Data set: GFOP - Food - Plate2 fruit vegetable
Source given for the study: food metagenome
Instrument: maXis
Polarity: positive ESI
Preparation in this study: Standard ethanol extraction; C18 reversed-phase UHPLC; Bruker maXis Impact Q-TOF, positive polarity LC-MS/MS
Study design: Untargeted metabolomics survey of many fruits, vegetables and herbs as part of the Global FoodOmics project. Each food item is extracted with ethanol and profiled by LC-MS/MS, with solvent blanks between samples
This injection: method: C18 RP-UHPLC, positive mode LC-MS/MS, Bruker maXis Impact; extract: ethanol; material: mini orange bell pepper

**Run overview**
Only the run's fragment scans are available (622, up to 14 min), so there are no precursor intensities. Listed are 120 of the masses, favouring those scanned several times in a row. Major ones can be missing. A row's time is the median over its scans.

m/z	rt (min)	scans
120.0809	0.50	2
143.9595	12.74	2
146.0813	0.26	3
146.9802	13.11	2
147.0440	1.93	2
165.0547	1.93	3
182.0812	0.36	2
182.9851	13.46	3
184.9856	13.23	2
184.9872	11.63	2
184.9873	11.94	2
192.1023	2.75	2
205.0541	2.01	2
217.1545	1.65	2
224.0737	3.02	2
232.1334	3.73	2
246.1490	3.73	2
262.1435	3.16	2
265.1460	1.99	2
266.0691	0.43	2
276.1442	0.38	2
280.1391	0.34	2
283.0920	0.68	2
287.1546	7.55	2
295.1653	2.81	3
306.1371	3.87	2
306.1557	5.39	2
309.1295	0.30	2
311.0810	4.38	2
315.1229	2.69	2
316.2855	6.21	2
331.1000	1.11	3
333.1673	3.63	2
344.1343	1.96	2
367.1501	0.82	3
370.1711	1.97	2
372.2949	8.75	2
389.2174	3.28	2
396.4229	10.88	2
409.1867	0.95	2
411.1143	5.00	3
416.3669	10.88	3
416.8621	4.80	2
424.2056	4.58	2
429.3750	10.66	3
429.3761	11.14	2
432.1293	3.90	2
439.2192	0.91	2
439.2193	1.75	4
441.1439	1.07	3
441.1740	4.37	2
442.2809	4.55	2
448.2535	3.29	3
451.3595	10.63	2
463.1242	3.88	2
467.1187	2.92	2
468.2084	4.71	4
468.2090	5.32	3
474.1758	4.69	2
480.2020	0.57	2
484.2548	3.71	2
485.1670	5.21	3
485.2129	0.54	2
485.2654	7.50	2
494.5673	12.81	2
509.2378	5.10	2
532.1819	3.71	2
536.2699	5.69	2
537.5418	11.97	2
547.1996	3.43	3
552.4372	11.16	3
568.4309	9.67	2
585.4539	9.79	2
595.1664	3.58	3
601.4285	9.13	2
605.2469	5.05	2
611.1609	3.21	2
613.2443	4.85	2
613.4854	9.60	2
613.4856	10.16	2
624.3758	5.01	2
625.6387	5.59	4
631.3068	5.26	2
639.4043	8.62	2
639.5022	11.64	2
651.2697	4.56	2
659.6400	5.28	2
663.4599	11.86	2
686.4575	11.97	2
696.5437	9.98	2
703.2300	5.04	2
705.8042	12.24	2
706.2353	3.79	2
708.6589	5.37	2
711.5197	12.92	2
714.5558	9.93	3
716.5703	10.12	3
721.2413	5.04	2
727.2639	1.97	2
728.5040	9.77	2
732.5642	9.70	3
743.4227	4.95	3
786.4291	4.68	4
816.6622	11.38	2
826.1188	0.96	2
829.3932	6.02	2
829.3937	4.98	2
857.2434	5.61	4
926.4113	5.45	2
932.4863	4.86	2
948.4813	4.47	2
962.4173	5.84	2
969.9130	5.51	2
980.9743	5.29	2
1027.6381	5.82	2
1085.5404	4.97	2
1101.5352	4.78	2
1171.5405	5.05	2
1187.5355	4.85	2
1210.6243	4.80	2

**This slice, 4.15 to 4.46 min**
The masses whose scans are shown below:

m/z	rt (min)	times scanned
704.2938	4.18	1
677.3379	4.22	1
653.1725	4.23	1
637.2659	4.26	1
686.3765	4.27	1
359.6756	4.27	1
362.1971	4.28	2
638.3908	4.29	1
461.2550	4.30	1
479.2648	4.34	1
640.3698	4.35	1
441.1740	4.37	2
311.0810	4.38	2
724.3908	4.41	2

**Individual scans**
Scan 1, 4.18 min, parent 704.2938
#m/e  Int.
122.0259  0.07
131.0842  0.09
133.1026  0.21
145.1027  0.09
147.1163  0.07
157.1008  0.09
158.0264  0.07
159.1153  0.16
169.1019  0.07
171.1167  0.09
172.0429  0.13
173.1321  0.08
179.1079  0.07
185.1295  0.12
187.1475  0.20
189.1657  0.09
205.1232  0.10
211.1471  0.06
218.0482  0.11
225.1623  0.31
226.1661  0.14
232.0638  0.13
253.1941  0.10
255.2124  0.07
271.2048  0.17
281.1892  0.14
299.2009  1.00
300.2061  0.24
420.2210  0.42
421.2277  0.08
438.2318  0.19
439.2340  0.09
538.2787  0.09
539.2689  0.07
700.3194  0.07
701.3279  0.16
By mass alone: 173.1321 C13H17+, 171.1167 C13H15+, 169.1019 C13H13+.

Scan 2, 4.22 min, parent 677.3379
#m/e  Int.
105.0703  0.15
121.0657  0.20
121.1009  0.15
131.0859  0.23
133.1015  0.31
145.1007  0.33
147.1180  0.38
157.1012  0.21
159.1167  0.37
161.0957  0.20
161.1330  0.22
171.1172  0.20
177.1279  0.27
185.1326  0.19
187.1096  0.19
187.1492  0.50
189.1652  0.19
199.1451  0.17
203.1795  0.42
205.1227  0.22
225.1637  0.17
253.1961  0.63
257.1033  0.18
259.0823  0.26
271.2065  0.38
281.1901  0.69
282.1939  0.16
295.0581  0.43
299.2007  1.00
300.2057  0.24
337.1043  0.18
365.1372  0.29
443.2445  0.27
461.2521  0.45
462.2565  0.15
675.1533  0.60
Ion formula probably C32H53O15+.
Annotated peaks: 105.0703 C8H9+ | 121.0657 C8H9O+ | 121.1009 C9H13+ | 131.0859 C10H11+ | 133.1015 C10H13+ | 145.1007 C11H13+ | 147.1180 C11H15+ | 157.1012 C12H13+ | 159.1167 C12H15+ | 161.0957 C11H13O+ | 161.1330 C12H17+ | 171.1172 C13H15+ | 177.1279 C12H17O+ | 185.1326 C14H17+ | 187.1492 C14H19+ | 203.1795 C15H23+ | 205.1227 C13H17O2+ | 225.1637 C17H21+ | 253.1961 C19H25+ | 257.1033 C12H17O6+ | 259.0823 C11H15O7+ | 271.2065 C19H27O+ | 281.1901 C20H25O+ | 299.2007 C20H27O2+

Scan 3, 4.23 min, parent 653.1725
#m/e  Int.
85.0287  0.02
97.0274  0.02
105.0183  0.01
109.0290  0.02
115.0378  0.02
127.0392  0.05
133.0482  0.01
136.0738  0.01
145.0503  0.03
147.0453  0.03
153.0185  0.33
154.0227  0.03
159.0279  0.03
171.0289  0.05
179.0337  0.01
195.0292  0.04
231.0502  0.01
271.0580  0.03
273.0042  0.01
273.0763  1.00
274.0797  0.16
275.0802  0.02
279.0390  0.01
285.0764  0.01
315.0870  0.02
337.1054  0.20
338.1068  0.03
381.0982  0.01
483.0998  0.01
Ion formula C29H33O17+; adduct and structure open.
Annotated peaks: 127.0392 C6H7O3+ | 153.0185 C7H5O4+ | 171.0289 C7H7O5+ | 273.0763 C15H13O5+

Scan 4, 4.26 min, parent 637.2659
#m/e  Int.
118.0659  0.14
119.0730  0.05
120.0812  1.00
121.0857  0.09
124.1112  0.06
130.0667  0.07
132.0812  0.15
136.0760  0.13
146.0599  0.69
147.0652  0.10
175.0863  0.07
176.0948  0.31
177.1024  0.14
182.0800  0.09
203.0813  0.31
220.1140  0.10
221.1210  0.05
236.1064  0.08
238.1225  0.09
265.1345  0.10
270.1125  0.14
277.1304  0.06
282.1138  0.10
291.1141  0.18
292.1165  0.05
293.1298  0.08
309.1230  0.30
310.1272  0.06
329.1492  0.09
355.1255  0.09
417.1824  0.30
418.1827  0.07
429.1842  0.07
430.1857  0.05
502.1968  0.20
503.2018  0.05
By mass alone: 136.0760 C8H10NO+, 132.0812 C9H10N+, 120.0812 C8H10N+, 118.0659 C8H8N+. Commonly read as 120.0812 (phenylalanine immonium), though other structures fit.

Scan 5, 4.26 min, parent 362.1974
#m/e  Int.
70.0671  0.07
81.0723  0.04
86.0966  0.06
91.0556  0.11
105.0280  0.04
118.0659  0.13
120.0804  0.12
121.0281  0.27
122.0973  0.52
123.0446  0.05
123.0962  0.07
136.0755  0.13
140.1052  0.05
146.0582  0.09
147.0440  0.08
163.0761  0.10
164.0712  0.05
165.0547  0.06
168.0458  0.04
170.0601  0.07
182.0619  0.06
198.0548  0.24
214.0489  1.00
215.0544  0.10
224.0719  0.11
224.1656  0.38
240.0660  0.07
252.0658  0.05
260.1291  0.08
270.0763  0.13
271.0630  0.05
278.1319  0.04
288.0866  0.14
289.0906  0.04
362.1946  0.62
By mass alone: 123.0446 C7H7O2+, 122.0973 C8H12N+, 120.0804 C8H10N+, 118.0659 C8H8N+, 86.0966 C5H12N+.

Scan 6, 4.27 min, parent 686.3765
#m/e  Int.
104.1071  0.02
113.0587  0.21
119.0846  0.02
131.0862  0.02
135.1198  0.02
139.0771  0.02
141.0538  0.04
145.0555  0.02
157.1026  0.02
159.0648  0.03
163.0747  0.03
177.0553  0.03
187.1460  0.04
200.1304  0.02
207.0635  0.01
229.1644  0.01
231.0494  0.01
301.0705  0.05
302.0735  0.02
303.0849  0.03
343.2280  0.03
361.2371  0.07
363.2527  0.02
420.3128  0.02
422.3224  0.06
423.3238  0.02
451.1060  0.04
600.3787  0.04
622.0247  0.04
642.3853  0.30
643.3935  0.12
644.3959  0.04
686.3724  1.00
Precursor loses C3H2O3 to 600.3787. By mass alone: 131.0862 C10H11+, 104.1071 C5H14NO+.

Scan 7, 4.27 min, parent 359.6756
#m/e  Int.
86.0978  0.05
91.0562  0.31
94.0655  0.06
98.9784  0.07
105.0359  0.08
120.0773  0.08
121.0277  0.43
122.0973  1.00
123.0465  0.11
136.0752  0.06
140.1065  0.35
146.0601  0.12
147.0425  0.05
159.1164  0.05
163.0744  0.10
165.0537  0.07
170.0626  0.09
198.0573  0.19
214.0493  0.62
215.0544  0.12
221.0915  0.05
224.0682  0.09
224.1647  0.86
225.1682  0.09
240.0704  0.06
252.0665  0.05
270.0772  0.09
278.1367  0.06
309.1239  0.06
By mass alone: 122.0973 C8H12N+, 94.0655 C6H8N+.

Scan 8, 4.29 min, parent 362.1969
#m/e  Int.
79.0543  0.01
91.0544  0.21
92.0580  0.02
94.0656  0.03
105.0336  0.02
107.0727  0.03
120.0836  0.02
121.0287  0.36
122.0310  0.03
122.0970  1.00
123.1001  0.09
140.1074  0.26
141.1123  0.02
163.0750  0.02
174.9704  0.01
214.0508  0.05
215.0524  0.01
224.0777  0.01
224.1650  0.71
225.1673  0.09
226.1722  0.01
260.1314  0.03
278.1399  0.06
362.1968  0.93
Likely formula C20H27NO5 ([M+H]+, ion C20H28NO5+). Class: Benzene and substituted derivatives.
Annotated peaks: 91.0544 C7H7+ | 121.0287 C7H5O2+ | 122.0970 C8H12N+ | 140.1074 C8H14NO+ | 224.1650 C13H22NO2+ | 278.1399 C15H20NO4+ (C5H8O lost) | 362.1968 precursor

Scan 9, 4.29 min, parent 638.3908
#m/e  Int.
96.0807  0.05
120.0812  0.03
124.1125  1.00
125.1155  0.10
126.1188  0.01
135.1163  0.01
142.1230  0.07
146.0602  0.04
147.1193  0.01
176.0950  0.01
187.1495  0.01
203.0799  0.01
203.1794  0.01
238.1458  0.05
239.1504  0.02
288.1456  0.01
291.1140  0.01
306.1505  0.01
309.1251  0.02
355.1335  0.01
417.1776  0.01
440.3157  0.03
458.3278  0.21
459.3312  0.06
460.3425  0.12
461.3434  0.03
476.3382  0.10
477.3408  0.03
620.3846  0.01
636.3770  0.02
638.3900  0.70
Precursor loses C6H12O6 to 458.3278. By mass alone: 142.1230 C8H16NO+, 124.1125 C8H14N+.

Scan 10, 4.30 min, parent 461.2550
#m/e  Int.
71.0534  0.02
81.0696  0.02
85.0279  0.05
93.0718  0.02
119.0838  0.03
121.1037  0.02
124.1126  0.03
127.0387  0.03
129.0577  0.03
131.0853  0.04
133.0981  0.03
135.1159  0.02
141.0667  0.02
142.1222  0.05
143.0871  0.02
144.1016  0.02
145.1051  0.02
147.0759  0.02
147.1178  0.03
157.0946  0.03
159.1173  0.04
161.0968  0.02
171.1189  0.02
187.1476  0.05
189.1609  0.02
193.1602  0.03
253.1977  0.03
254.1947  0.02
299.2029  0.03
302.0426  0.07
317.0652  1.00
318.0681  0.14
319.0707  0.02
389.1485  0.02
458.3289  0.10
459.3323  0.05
Ion formula probably C26H37O7+. This ion alone may not settle the call. Much of the strong signal is not assigned to this ion.

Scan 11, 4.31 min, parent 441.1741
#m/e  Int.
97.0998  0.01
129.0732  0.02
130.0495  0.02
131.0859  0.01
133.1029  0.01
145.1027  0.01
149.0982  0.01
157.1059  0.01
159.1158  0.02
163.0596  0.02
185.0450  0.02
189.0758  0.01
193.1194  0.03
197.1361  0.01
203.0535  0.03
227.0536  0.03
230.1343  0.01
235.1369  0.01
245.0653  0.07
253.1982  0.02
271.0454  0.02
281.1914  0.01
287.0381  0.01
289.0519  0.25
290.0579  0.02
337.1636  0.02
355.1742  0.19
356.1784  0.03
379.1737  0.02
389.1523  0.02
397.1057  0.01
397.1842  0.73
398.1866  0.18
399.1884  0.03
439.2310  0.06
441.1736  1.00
Likely formula C19H30O10 ([M+Na]+, ion C19H30NaO10+).
Annotated peaks: 193.1194 C10H18NaO2+ | 245.0653 C10H13O7+ | 355.1742 C16H28NaO7+ (C3H2O3 lost) | 397.1842 C18H30NaO8+ (CO2 lost) | 441.1736 precursor

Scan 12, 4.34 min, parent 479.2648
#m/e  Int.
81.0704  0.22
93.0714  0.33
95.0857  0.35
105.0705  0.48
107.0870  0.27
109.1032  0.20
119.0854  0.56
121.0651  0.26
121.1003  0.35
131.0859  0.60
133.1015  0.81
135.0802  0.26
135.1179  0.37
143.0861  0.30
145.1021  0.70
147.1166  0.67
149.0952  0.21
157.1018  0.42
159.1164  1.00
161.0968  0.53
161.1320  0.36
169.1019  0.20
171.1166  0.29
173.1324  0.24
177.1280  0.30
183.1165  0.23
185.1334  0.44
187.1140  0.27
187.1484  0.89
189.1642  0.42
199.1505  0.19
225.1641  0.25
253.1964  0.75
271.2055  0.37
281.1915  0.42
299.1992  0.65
Ion formula probably C26H39O8+.
Annotated peaks: 81.0704 C6H9+ | 95.0857 C7H11+ | 105.0705 C8H9+ | 119.0854 C9H11+ | 121.0651 C8H9O+ | 131.0859 C10H11+ | 133.1015 C10H13+ | 135.0802 C9H11O+ | 135.1179 C10H15+ | 143.0861 C11H11+ | 145.1021 C11H13+ | 147.1166 C11H15+ | 157.1018 C12H13+ | 159.1164 C12H15+ | 161.0968 C11H13O+ | 161.1320 C12H17+ | 169.1019 C13H13+ | 171.1166 C13H15+ | 173.1324 C13H17+ | 177.1280 C12H17O+ | 183.1165 C14H15+ | 185.1334 C14H17+ | 187.1484 C14H19+ | 189.1642 C14H21+ | 225.1641 C17H21+ | 253.1964 C19H25+ | 271.2055 C19H27O+ | 281.1915 C20H25O+

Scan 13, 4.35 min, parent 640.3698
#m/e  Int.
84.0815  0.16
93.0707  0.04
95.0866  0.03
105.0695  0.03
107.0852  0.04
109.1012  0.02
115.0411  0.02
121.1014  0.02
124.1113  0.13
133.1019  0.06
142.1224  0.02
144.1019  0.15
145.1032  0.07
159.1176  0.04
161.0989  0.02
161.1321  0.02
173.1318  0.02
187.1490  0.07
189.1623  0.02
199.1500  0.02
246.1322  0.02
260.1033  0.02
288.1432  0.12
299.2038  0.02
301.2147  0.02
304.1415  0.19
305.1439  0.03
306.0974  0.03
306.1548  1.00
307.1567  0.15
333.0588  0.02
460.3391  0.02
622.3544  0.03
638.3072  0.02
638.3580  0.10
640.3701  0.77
Ion formula probably C33H54NO11+.
Annotated peaks: 84.0815 C5H10N+ | 93.0707 C7H9+ | 133.1019 C10H13+ | 144.1019 C7H14NO2+ | 159.1176 C12H15+ | 187.1490 C14H19+ | 306.1548 C13H24NO7+ | 640.3701 precursor
Structure candidates for C33H53NO11 [M+H]+, most likely first: CC(O)(CC(=O)OCC1=CC(O)C2(C)CCC(C(C)(C)O)C2CC2OC2(C)C(=O)CC1)CC(=O)OC(CC(=O)[O-])C[N+](C)(C)C (in silico): 17% | other: 83%

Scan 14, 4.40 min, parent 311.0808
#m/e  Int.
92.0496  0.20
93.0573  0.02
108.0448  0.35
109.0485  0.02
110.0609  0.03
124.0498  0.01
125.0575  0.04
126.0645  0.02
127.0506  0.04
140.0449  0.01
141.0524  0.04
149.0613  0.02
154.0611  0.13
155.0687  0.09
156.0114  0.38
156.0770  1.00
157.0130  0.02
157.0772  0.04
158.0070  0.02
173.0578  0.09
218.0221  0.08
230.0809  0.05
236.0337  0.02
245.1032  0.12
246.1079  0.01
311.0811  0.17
[M+H]+ of C12H14N4O4S, probably Sulfadimethoxine, COc1cc(NS(=O)(=O)c2ccc(N)cc2)nc(OC)n1. Class: Benzene and substituted derivatives.
Annotated peaks: 92.0496 C6H6N+ (piece *c1ccc(N)cc1) | 108.0448 C6H6NO+ | 154.0611 C6H8N3O2+ (piece *Nc1cc(OC)nc(OC)n1) | 156.0114 C6H6NO2S+ (piece *S(=O)(=O)c1ccc(N)cc1) | 156.0770 C6H10N3O2+ (piece *Nc1cc(OC)nc(OC)n1) | 157.0772 C10H9N2+ | 245.1032 C12H13N4O2+ (H2O2S lost) | 311.0811 precursor
Structure candidates for C12H14N4O4S [M+H]+, most likely first: Sulfadimethoxine, COc1cc(NS(=O)(=O)c2ccc(N)cc2)nc(OC)n1: 79% | sulphamoprine, COc1cc(OC)nc(NS(=O)(=O)c2ccc(N)cc2)n1: 9% | Sulfadoxine, COc1ncnc(NS(=O)(=O)c2ccc(N)cc2)c1OC: 5% | other: 7%

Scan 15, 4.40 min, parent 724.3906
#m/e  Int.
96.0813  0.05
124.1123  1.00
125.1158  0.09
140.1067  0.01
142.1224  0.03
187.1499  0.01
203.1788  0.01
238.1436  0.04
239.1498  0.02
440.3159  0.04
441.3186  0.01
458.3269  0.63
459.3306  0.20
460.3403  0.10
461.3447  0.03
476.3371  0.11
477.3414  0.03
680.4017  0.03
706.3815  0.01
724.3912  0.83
Ion formula probably C37H58NO13+.
Annotated peaks: 96.0813 C6H10N+ | 124.1123 C8H14N+ | 238.1436 C13H20NO3+ | 458.3269 C28H44NO4+ | 476.3371 C28H46NO5+ | 724.3912 precursor

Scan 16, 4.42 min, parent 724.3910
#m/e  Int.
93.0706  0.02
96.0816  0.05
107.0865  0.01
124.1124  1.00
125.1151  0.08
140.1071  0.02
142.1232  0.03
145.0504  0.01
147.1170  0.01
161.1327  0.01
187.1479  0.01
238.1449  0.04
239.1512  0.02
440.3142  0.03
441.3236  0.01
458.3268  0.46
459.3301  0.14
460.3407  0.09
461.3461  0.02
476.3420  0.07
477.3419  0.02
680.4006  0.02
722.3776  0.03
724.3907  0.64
Ion formula probably C37H58NO13+.
Annotated peaks: 96.0816 C6H10N+ | 124.1124 C8H14N+ | 458.3268 C28H44NO4+ | 724.3907 precursor

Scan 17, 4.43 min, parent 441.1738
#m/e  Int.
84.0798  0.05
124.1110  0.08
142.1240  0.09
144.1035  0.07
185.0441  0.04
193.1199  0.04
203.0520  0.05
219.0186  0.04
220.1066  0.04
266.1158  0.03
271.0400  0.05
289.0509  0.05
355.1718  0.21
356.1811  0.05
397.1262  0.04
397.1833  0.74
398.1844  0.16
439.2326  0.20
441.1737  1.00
Likely formula C19H30O10 ([M+Na]+, ion C19H30NaO10+). This scan alone may not settle the call.
Annotated peaks: 185.0441 C8H9O5+ | 193.1199 C10H18NaO2+ | 397.1833 C18H30NaO8+ (CO2 lost) | 441.1737 precursor

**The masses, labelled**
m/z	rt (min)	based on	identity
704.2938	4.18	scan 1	no label
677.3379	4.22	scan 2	tentatively C32H53O15+
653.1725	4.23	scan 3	C29H33O17+
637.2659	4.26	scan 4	no label
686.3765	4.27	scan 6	no label
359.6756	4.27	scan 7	no label
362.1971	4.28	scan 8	probably C20H27NO5 [M+H]+
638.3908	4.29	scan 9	no label
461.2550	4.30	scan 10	tentatively C26H37O7+ (the spectrum may be mixed)
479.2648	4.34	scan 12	tentatively C26H39O8+
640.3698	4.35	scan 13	tentatively C33H54NO11+
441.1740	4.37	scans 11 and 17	probably C19H30O10 [M+Na]+
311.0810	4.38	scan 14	likely Sulfadimethoxine, C12H14N4O4S [M+H]+, often an added standard
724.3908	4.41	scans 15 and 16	tentatively C37H58NO13+